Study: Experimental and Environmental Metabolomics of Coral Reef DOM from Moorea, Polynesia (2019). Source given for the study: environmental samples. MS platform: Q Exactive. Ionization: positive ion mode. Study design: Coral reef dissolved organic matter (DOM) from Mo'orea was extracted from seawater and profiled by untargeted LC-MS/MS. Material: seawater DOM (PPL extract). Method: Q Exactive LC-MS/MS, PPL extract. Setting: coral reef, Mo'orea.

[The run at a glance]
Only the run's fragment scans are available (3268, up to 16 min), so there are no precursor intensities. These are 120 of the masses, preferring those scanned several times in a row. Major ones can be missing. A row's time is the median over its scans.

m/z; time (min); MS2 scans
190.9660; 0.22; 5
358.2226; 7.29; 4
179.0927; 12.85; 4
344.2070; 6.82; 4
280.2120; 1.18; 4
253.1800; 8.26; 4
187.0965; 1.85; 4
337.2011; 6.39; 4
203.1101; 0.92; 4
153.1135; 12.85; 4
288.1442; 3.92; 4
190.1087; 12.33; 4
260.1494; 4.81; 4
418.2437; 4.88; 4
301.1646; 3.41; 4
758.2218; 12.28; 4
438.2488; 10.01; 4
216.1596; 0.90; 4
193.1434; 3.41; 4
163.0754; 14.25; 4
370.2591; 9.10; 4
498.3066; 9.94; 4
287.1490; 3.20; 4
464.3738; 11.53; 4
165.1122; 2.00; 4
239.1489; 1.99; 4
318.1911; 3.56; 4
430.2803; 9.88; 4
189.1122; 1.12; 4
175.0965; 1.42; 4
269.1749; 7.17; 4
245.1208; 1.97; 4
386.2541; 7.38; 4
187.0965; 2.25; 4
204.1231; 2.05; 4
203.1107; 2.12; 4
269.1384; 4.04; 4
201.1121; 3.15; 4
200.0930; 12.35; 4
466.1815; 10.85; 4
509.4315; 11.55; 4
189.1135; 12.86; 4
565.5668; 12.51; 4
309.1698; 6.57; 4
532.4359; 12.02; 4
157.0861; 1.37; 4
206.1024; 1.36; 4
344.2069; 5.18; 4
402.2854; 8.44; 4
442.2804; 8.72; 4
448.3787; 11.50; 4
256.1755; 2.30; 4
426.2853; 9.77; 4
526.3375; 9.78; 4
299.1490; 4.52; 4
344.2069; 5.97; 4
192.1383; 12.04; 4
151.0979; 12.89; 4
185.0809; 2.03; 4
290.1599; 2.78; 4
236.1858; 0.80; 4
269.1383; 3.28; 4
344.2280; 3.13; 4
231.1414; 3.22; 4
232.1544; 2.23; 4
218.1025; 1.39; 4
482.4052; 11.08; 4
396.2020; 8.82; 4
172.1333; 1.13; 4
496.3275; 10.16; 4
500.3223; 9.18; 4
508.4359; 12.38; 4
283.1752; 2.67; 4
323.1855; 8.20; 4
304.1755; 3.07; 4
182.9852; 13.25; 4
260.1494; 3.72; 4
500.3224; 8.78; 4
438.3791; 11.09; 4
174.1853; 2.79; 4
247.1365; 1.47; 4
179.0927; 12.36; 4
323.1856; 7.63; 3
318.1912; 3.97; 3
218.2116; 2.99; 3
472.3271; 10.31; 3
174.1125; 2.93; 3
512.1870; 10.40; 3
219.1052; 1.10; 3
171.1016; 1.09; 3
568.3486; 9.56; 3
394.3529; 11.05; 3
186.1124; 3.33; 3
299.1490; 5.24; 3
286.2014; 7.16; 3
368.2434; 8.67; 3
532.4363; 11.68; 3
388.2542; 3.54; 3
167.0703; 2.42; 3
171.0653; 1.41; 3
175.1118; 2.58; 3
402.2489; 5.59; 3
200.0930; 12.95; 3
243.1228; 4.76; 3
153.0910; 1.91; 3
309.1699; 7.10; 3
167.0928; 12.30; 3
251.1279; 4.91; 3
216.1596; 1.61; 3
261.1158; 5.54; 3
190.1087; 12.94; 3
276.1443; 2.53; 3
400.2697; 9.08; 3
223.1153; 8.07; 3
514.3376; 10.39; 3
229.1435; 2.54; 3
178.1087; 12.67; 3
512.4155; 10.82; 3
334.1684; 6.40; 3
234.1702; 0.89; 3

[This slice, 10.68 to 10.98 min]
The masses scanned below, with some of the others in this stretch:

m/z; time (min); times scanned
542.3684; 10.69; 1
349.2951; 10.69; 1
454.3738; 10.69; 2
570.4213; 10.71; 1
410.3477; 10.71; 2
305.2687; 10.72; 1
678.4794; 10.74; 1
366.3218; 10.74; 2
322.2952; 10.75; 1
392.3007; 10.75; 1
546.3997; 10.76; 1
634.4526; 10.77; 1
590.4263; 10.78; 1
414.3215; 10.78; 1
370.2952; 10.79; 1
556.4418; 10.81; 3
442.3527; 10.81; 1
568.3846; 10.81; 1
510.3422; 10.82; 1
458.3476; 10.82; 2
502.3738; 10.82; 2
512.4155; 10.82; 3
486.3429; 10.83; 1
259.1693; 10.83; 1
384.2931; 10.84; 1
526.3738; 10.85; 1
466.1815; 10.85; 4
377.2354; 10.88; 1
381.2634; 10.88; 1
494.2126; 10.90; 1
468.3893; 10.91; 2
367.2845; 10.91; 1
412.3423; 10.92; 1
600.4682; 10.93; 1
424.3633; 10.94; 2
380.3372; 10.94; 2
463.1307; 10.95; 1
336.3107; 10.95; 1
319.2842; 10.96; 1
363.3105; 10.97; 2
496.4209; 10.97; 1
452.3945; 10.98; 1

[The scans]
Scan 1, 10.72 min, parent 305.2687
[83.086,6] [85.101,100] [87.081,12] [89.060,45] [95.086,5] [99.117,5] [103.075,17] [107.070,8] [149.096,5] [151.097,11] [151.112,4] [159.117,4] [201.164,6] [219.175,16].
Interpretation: C17H37O4+; most likely C17H36O4 as [M+H]+. No structure assigned. Estimated probability 0.94. Likely class: Organooxygen compounds.
Fragment ions:
83.086: C6H11+
85.101: C6H13+
87.081: C5H11O+
95.086: C7H11+
99.117: C7H15+
103.075: C5H11O2+
107.070: C4H11O3+ loss of C13H26O
151.097: C6H15O4+ loss of C11H22
151.112: C10H15O+

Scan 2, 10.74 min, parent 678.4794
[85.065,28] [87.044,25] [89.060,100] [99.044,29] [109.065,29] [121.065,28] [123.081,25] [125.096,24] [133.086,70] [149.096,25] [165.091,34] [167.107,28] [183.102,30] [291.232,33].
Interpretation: C35H68NO11+; most likely C35H64O11 as [M+NH4]+. No structure assigned. Estimated probability 0.74.
Fragment ions:
85.065: C5H9O+
87.044: C4H7O2+
89.060: C4H9O2+
99.044: C5H7O2+
109.065: C7H9O+
183.102: C10H15O3+
291.232: C19H31O2+
Ranked candidates for C35H64O11 [M+NH4]+:
CCCCCCCCCc1ccc(OCCOCCOCCOCCOCCOCCOCCOCCOCCOCCO)cc1, p=38%
CCCCCCCCCc1ccccc1OCCOCCOCCOCCOCCOCCOCCOCCOCCOCCO, p=4%
none of these, p=58%

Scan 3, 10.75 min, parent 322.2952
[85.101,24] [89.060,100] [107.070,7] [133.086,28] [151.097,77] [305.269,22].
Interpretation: Comes out with scan 1, and together they fit one molecule, C17H36O4, as [M+H]+ there and [M+NH4]+ here. Tentatively 2-[2-(2-undecoxyethoxy)ethoxy]ethanol, CCCCCCCCCCCOCCOCCOCCO or a related isomer (C17H36O4, [M+NH4]+). Estimated probability 0.69. Likely class: Organooxygen compounds.
Fragment ions:
85.101: C6H13+
107.070: C4H11O3+
151.097: C6H15O4+ loss of C11H25N
305.269: C17H37O4+ loss of NH3

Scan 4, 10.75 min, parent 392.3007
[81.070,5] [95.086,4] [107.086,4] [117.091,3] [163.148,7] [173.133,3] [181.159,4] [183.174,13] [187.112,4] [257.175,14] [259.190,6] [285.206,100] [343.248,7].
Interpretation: Composition C20H42NO6+; not identified further. A better scan would help confirm this. Much of the strong signal is not assigned to this ion.

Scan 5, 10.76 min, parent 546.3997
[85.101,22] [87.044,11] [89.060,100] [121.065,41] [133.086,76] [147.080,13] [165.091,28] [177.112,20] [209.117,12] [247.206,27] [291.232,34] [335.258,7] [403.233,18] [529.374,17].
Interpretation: Tentatively CCCCCCCCCc1ccc(OCCOCCOCCOCCOCCOCCOCCO)cc1 or a related isomer (C29H52O8, [M+NH4]+). Estimated probability 0.52. Likely class: Benzene and substituted derivatives.
Fragment ions:
85.101: C6H13+
87.044: C4H7O2+
147.080: C10H11O+
209.117: C12H17O3+
247.206: C17H27O+
291.232: C19H31O2+
403.233: C20H35O8+ loss of C9H21N
529.374: C29H53O8+ loss of NH3
Ranked candidates for C29H52O8 [M+NH4]+:
CCCCCCCCCc1ccc(OCCOCCOCCOCCOCCOCCOCCO)cc1, p=22%
CCCCCCC(C)(C)c1ccc(OCCOCCOCCOCCOCCOCCOCCO)cc1, p=18%
none of these, p=60%

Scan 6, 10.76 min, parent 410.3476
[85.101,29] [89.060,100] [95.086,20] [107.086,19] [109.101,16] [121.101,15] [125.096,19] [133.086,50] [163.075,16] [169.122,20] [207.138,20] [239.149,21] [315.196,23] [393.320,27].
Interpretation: Tentatively 2-[2-[2-[2-(2-undecoxyethoxy)ethoxy]ethoxy]ethoxy]ethanol, CCCCCCCCCCCOCCOCCOCCOCCOCCO or a related isomer (C21H44O6, [M+NH4]+). Estimated probability 0.60. Likely class: Organooxygen compounds. A better scan would help confirm this.
Fragment ions:
85.101: C6H13+
95.086: C7H11+
107.086: C8H11+
109.101: C8H13+
169.122: C10H17O2+
207.138: C13H19O2+
239.149: C10H23O6+ loss of C11H25N

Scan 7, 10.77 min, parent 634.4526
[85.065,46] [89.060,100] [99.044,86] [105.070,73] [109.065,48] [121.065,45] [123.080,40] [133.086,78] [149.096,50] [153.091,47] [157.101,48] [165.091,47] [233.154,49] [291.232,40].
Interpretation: Tentatively Nonoxynol-9, CCCCCCCCCc1ccc(OCCOCCOCCOCCOCCOCCOCCOCCOCCO)cc1 or a related isomer (C33H60O10, [M+NH4]+). Estimated probability 0.69.
Fragment ions:
85.065: C5H9O+
89.060: C4H9O2+
99.044: C5H7O2+
105.070: C8H9+
109.065: C7H9O+
157.101: C12H13+
233.154: C15H21O2+
291.232: C19H31O2+

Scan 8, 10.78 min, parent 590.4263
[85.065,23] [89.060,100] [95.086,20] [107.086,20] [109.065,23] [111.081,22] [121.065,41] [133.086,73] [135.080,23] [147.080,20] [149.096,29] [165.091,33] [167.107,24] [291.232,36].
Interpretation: Tentatively CCCCCCCCCc1ccc(OCCOCCOCCOCCOCCOCCOCCOCCO)cc1 (C31H56O9, [M+NH4]+). Estimated probability 0.57.
Fragment ions:
85.065: C5H9O+
95.086: C7H11+
107.086: C8H11+
109.065: C7H9O+
111.081: C7H11O+
147.080: C10H11O+
291.232: C19H31O2+
Ranked candidates for C31H56O9 [M+NH4]+:
CCCCCCCCCc1ccc(OCCOCCOCCOCCOCCOCCOCCOCCO)cc1, p=57%
none of these, p=43%

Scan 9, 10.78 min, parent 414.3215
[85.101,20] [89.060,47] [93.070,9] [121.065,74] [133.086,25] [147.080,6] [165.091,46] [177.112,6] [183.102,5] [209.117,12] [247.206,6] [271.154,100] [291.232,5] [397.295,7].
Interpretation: C23H44NO5+; most likely C23H40O5 as [M+NH4]+. No structure assigned. Estimated probability 1.00.
Fragment ions:
85.101: C6H13+
93.070: C7H9+
147.080: C10H11O+
183.102: C10H15O3+
209.117: C12H17O3+
271.154: C14H23O5+ loss of C9H21N
397.295: C23H41O5+ loss of NH3

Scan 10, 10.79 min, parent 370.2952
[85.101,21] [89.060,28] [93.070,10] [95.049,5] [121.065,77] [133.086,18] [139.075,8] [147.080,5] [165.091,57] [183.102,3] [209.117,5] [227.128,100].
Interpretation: C21H40NO4+; most likely C21H36O4 as [M+NH4]+. No structure assigned. Estimated probability 0.99. Likely class: Phenol ethers.
Fragment ions:
85.101: C6H13+
93.070: C7H9+
95.049: C6H7O+
139.075: C8H11O2+
147.080: C10H11O+
227.128: C12H19O4+ loss of C9H21N
Ranked candidates for C21H36O4 [M+NH4]+:
CCCCCCC(C)(C)c1ccc(OCCOCCOCCO)cc1, p=29%
none of these, p=71%

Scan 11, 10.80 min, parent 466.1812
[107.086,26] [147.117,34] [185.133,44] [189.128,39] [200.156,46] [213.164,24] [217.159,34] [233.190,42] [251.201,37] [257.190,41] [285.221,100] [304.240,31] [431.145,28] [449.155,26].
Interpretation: Neutral losses: NH3 to 449.155, H2O + NH3 to 431.145. Small ions: 147.117 C11H15+, 107.086 C8H11+. No confident formula. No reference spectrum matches.

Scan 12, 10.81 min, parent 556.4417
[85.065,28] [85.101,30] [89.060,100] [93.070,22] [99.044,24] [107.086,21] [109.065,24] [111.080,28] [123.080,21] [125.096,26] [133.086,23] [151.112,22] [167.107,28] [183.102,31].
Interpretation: Best ion formula, uncertain: C28H62NO9+. Estimated probability 0.53.
Fragment ions:
85.065: C5H9O+
85.101: C6H13+
89.060: C4H9O2+
93.070: C7H9+
99.044: C5H7O2+
107.086: C8H11+
109.065: C7H9O+
111.080: C7H11O+
151.112: C10H15O+
183.102: C10H15O3+
Ranked candidates for C28H58O9 [M+NH4]+:
Octaethylene glycol monododecyl ether, CCCCCCCCCCCCOCCOCCOCCOCCOCCOCCOCCOCCO, p=46%
none of these, p=54%

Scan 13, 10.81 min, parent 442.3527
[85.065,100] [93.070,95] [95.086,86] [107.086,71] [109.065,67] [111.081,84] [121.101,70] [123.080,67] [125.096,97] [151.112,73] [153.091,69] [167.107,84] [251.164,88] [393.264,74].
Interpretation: C25H48NO5+; most likely C25H44O5 as [M+NH4]+. No structure assigned. Estimated probability 0.91.
Fragment ions:
85.065: C5H9O+
93.070: C7H9+
95.086: C7H11+
107.086: C8H11+
109.065: C7H9O+
111.081: C7H11O+
151.112: C10H15O+

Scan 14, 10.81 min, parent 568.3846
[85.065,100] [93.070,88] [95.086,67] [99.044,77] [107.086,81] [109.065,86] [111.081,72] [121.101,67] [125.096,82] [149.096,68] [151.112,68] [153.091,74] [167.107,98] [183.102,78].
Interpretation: C31H54NO8+; most likely C31H50O8 as [M+NH4]+. No structure assigned. Estimated probability 0.80.
Fragment ions:
85.065: C5H9O+
93.070: C7H9+
95.086: C7H11+
99.044: C5H7O2+
107.086: C8H11+
109.065: C7H9O+
111.081: C7H11O+
151.112: C10H15O+
183.102: C10H15O3+

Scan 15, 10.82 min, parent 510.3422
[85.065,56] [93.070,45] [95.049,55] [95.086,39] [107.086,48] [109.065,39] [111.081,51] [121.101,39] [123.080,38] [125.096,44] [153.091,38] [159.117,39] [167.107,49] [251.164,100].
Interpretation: C28H48NO7+; most likely C28H44O7 as [M+NH4]+. No structure assigned. Estimated probability 0.95.
Fragment ions:
85.065: C5H9O+
93.070: C7H9+
95.049: C6H7O+
95.086: C7H11+
107.086: C8H11+
109.065: C7H9O+
111.081: C7H11O+
159.117: C12H15+
251.164: C15H23O3+

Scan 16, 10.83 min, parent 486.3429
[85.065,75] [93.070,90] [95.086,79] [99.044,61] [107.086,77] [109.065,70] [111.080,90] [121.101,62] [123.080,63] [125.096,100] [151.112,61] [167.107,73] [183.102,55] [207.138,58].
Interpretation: C26H48NO7+; most likely C26H44O7 as [M+NH4]+. No structure assigned. Estimated probability 0.92.
Fragment ions:
85.065: C5H9O+
93.070: C7H9+
95.086: C7H11+
99.044: C5H7O2+
107.086: C8H11+
109.065: C7H9O+
111.080: C7H11O+
151.112: C10H15O+
183.102: C10H15O3+
207.138: C13H19O2+

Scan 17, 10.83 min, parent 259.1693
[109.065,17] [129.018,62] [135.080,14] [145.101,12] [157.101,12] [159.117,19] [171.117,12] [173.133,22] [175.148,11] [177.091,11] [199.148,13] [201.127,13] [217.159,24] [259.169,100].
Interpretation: Composition C17H23O2+; not identified further. Estimated probability 0.97.
Fragment ions:
109.065: C7H9O+ loss of C10H14O
145.101: C11H13+ loss of C6H10O2
157.101: C12H13+ loss of C5H10O2
159.117: C12H15+ loss of C5H8O2
171.117: C13H15+ loss of C4H8O2
173.133: C13H17+ loss of C4H6O2
175.148: C13H19+ loss of C4H4O2
177.091: C11H13O2+ loss of C6H10
199.148: C15H19+ loss of C2H4O2
201.127: C14H17O+ loss of C3H6O
217.159: C15H21O+ loss of C2H2O
259.169: C17H23O2+ precursor

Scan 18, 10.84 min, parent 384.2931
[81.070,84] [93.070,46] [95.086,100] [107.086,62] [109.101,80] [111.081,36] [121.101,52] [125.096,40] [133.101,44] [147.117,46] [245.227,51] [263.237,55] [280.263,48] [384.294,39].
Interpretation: Best formula C22H41NO2S as [M+H]+; not identified further.
Fragment ions:
81.070: C6H9+
93.070: C7H9+
95.086: C7H11+
107.086: C8H11+
109.101: C8H13+
111.081: C7H11O+
147.117: C11H15+
245.227: C18H29+
263.237: C18H31O+ loss of C4H11NOS
280.263: C18H34NO+ loss of C4H8OS
384.294: C22H42NO2S+ precursor

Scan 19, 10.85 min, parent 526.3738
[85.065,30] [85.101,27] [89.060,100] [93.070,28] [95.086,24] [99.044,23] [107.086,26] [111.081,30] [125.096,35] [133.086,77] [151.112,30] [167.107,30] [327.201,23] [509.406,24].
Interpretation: C29H52NO7+; most likely C29H48O7 as [M+NH4]+. No structure assigned. Estimated probability 0.83.
Fragment ions:
85.065: C5H9O+
85.101: C6H13+
93.070: C7H9+
95.086: C7H11+
99.044: C5H7O2+
107.086: C8H11+
111.081: C7H11O+
151.112: C10H15O+

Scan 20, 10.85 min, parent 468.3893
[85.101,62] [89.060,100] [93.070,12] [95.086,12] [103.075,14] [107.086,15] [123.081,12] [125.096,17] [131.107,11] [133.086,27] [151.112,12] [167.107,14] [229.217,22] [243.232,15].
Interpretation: C24H54NO7+; most likely C24H50O7 as [M+NH4]+. No structure assigned. A better scan would help confirm this. Estimated probability 0.92.
Fragment ions:
85.101: C6H13+
93.070: C7H9+
95.086: C7H11+
103.075: C5H11O2+
107.086: C8H11+
131.107: C7H15O2+
151.112: C10H15O+
229.217: C14H29O2+
243.232: C15H31O2+
Ranked candidates for C24H50O7 [M+NH4]+:
CCCCCCCCCCOCC(C)OCC(C)OCCOCCOCCOCCO (in silico), p=13%
none of these, p=87%

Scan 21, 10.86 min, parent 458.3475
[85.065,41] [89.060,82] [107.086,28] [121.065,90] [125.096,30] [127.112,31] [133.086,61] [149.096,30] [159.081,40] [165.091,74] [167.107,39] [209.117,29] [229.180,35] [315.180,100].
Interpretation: Best ion formula, uncertain: C25H48NO6+. Estimated probability 0.83.
Fragment ions:
85.065: C5H9O+
107.086: C8H11+
127.112: C8H15O+
159.081: C11H11O+
209.117: C12H17O3+
229.180: C13H25O3+
315.180: C16H27O6+ loss of C9H21N

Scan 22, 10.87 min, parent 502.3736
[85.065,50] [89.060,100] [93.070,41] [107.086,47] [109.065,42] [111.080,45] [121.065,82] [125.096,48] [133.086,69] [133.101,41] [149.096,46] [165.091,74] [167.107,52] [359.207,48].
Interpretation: Composition C27H52NO7+; not identified further. Estimated probability 1.00.
Fragment ions:
85.065: C5H9O+
93.070: C7H9+
107.086: C8H11+
109.065: C7H9O+
111.080: C7H11O+
359.207: C18H31O7+ loss of C9H21N

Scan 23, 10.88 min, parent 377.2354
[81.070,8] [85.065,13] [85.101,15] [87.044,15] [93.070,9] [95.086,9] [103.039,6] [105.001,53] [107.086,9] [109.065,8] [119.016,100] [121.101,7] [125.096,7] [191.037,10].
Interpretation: C19H37O5S+; most likely C19H36O5S as [M+H]+. No structure assigned. A better scan would help confirm this. Estimated probability 0.86.
Fragment ions:
81.070: C6H9+
85.065: C5H9O+
85.101: C6H13+
87.044: C4H7O2+
93.070: C7H9+
95.086: C7H11+
103.039: C4H7O3+
105.001: C3H5O2S+
107.086: C8H11+
109.065: C7H9O+
119.016: C4H7O2S+
191.037: C7H11O4S+ loss of C12H26O

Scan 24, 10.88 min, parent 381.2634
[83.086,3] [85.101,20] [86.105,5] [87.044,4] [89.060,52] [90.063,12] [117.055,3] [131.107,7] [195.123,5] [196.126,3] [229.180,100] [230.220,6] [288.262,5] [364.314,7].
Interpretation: Best ion formula, uncertain: C22H37O5+. Another ion of the same compound would help confirm this. Estimated probability 0.78.
Fragment ions:
85.101: C6H13+
131.107: C7H15O2+
195.123: C8H19O5+ loss of C14H18
229.180: C13H25O3+ loss of C9H12O2

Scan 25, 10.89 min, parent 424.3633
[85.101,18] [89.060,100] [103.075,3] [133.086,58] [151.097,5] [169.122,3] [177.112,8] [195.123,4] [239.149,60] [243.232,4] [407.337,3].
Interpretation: Likely Laureth-5, CCCCCCCCCCCCOCCOCCOCCOCCOCCO or a close isomer (C22H46O6, [M+NH4]+). Estimated probability 0.79.
Fragment ions:
85.101: C6H13+
151.097: C6H15O4+
195.123: C8H19O5+
239.149: C10H23O6+ loss of C12H27N

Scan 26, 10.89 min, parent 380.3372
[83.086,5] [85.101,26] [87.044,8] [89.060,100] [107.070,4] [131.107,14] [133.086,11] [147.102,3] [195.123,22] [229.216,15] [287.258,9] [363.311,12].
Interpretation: [M+NH4]+ of C20H42O5: 3,6,9,12-Tetraoxatetracosan-1-ol, CCCCCCCCCCCCOCCOCCOCCOCCO, or an isomer much like it. Estimated probability 0.92. Likely class: Organooxygen compounds.
Fragment ions:
83.086: C6H11+
85.101: C6H13+
87.044: C4H7O2+
131.107: C7H15O2+
195.123: C8H19O5+ loss of C12H27N
287.258: C17H35O3+
363.311: C20H43O5+ loss of NH3
Ranked candidates for C20H42O5 [M+NH4]+:
3,6,9,12-Tetraoxatetracosan-1-ol, CCCCCCCCCCCCOCCOCCOCCOCCO, p=33%
CCCCCCCCCCOCCOCCOCC(C)OCC(C)O (in silico), p=7%
none of these, p=60%

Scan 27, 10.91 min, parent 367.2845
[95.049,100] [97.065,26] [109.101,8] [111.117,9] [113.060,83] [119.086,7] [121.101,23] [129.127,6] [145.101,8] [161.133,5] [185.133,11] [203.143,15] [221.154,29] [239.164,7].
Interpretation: Composition C22H39O4+; not identified further. Estimated probability 0.95.
Fragment ions:
95.049: C6H7O+
97.065: C6H9O+
109.101: C8H13+
111.117: C8H15+
113.060: C6H9O2+
119.086: C9H11+
129.127: C8H17O+
145.101: C11H13+
161.133: C12H17+
185.133: C14H17+
221.154: C14H21O2+ loss of C8H18O2
239.164: C14H23O3+ loss of C8H16O

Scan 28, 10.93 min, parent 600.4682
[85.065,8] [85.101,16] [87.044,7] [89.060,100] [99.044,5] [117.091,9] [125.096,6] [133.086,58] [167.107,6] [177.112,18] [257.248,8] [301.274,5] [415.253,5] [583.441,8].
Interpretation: C30H62O10, [M+NH4]+: Polidocanol or an isomer (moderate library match). CCCCCCCCCCCCOCCOCCOCCOCCOCCOCCOCCOCCOCCO Chain, branch and double-bond positions are not determined. Belongs to Organic oxygen compounds / Organooxygen compounds.
Fragment ions:
85.101: C6H13+
87.044: C4H7O2+
89.060: C4H9O2+
117.091: C6H13O2+
177.112: C8H17O4+
257.248: C16H33O2+
301.274: C18H37O3+
415.253: C18H39O10+ loss of C12H27N
583.441: C30H63O10+ loss of NH3

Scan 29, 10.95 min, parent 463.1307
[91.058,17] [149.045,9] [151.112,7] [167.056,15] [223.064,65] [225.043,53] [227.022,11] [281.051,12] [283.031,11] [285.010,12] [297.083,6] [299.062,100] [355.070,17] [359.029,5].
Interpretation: C23H25F3N2O5S, [M+H-2H2O]+, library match (level 2). SMILES CC1CN(c2ccc(OC(F)(F)F)cc2)CC(C)N1S(=O)(=O)c1cccc2c1CC(C(=O)O)C2.
Fragment ions:
91.058: C4H11S+
299.062: C16H9F2N2O2+ loss of C7H13FOS
355.070: C19H10F3N2O2+

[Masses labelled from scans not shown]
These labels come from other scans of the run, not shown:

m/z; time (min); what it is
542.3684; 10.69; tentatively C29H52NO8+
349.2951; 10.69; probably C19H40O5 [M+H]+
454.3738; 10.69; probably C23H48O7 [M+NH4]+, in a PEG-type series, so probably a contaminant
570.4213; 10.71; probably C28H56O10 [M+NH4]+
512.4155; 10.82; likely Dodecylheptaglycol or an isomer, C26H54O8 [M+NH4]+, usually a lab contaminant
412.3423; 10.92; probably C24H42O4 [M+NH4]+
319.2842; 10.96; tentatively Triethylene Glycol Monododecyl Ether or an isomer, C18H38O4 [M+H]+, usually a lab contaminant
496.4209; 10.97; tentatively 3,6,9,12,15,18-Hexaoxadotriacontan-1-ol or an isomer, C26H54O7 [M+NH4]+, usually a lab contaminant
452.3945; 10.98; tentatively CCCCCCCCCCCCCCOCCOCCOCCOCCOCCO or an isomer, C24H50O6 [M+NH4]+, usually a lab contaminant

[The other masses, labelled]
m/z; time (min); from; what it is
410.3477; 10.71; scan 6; tentatively 2-[2-[2-[2-(2-undecoxyethoxy)ethoxy]ethoxy]ethoxy]ethanol or an isomer, C21H44O6 [M+NH4]+, usually a lab contaminant
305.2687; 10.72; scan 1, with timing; probably [M+H]+ of the molecule that gives 322.2952 (tentatively 2-[2-(2-undecoxyethoxy)ethoxy]ethanol or an isomer), usually a lab contaminant
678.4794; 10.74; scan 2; probably C35H64O11 [M+NH4]+, in a PEG-type series, so probably a contaminant
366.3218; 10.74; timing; probably [M+NH4]+ of the molecule that gives 349.2951 (C19H40O5)
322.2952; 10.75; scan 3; tentatively 2-[2-(2-undecoxyethoxy)ethoxy]ethanol or an isomer, C17H36O4 [M+NH4]+, usually a lab contaminant
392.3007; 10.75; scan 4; probably C20H42NO6+ (the spectrum may be mixed)
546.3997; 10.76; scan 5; tentatively CCCCCCCCCc1ccc(OCCOCCOCCOCCOCCOCCOCCO)cc1 or an isomer, C29H52O8 [M+NH4]+, usually a lab contaminant
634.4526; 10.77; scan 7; tentatively Nonoxynol-9 or an isomer, C33H60O10 [M+NH4]+, usually a lab contaminant
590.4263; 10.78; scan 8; tentatively CCCCCCCCCc1ccc(OCCOCCOCCOCCOCCOCCOCCOCCO)cc1, C31H56O9 [M+NH4]+, usually a lab contaminant
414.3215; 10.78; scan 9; probably C23H40O5 [M+NH4]+, in a PEG-type series, so probably a contaminant
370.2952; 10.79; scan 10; probably C21H36O4 [M+NH4]+, in a PEG-type series, so probably a contaminant
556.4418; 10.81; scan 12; tentatively C28H62NO9+, in a PEG-type series, so probably a contaminant
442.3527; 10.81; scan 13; probably C25H44O5 [M+NH4]+
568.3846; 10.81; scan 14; probably C31H50O8 [M+NH4]+
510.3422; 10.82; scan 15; probably C28H44O7 [M+NH4]+
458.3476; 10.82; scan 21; tentatively C25H48NO6+, in a PEG-type series, so probably a contaminant
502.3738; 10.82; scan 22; C27H52NO7+, in a PEG-type series, so probably a contaminant
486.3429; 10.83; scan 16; probably C26H44O7 [M+NH4]+
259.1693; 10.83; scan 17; C17H23O2+
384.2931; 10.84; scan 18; probably C22H41NO2S [M+H]+
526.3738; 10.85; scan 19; probably C29H48O7 [M+NH4]+
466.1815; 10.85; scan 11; not assigned
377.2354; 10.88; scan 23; probably C19H36O5S [M+H]+
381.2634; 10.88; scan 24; tentatively C22H37O5+
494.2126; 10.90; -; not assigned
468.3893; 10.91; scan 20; probably C24H50O7 [M+NH4]+, in a PEG-type series, so probably a contaminant
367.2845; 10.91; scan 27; C22H39O4+
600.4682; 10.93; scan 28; tentatively Polidocanol or an isomer, C30H62O10 [M+NH4]+, usually a lab contaminant
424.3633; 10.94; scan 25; likely Laureth-5 or an isomer, C22H46O6 [M+NH4]+, usually a lab contaminant
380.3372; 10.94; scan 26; 3,6,9,12-Tetraoxatetracosan-1-ol or an isomer, C20H42O5 [M+NH4]+, usually a lab contaminant
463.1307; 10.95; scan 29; putatively CC1CN(c2ccc(OC(F)(F)F)cc2)CC(C)N1S(=O)(=O)c1cccc2c1CC(C(=O)O)C2, C23H25F3N2O5S [M+H-2H2O]+
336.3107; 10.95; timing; probably [M+NH4]+ of the molecule that gives 319.2842 (tentatively Triethylene Glycol Monododecyl Ether or an isomer), usually a lab contaminant
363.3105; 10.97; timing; probably [M+H]+ of the molecule that gives 380.3372 (3,6,9,12-Tetraoxatetracosan-1-ol or an isomer), usually a lab contaminant

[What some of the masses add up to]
- At 10.69 min, 2 masses probably come from one molecule, C19H40O5: 349.2951 [M+H]+ and 366.3218 [M+NH4]+.
- At 10.75 min, 2 masses probably come from one molecule, tentatively 2-[2-(2-undecoxyethoxy)ethoxy]ethanol or an isomer (C17H36O4), usually a lab contaminant: 322.2952 [M+NH4]+ and 305.2687 [M+H]+.
- At 10.94 min, 2 masses probably come from one molecule, 3,6,9,12-Tetraoxatetracosan-1-ol or an isomer (C20H42O5), usually a lab contaminant: 380.3372 [M+NH4]+ and 363.3105 [M+H]+.
- At 10.96 min, 2 masses probably come from one molecule, tentatively Triethylene Glycol Monododecyl Ether or an isomer (C18H38O4), usually a lab contaminant: 319.2842 [M+H]+ and 336.3107 [M+NH4]+.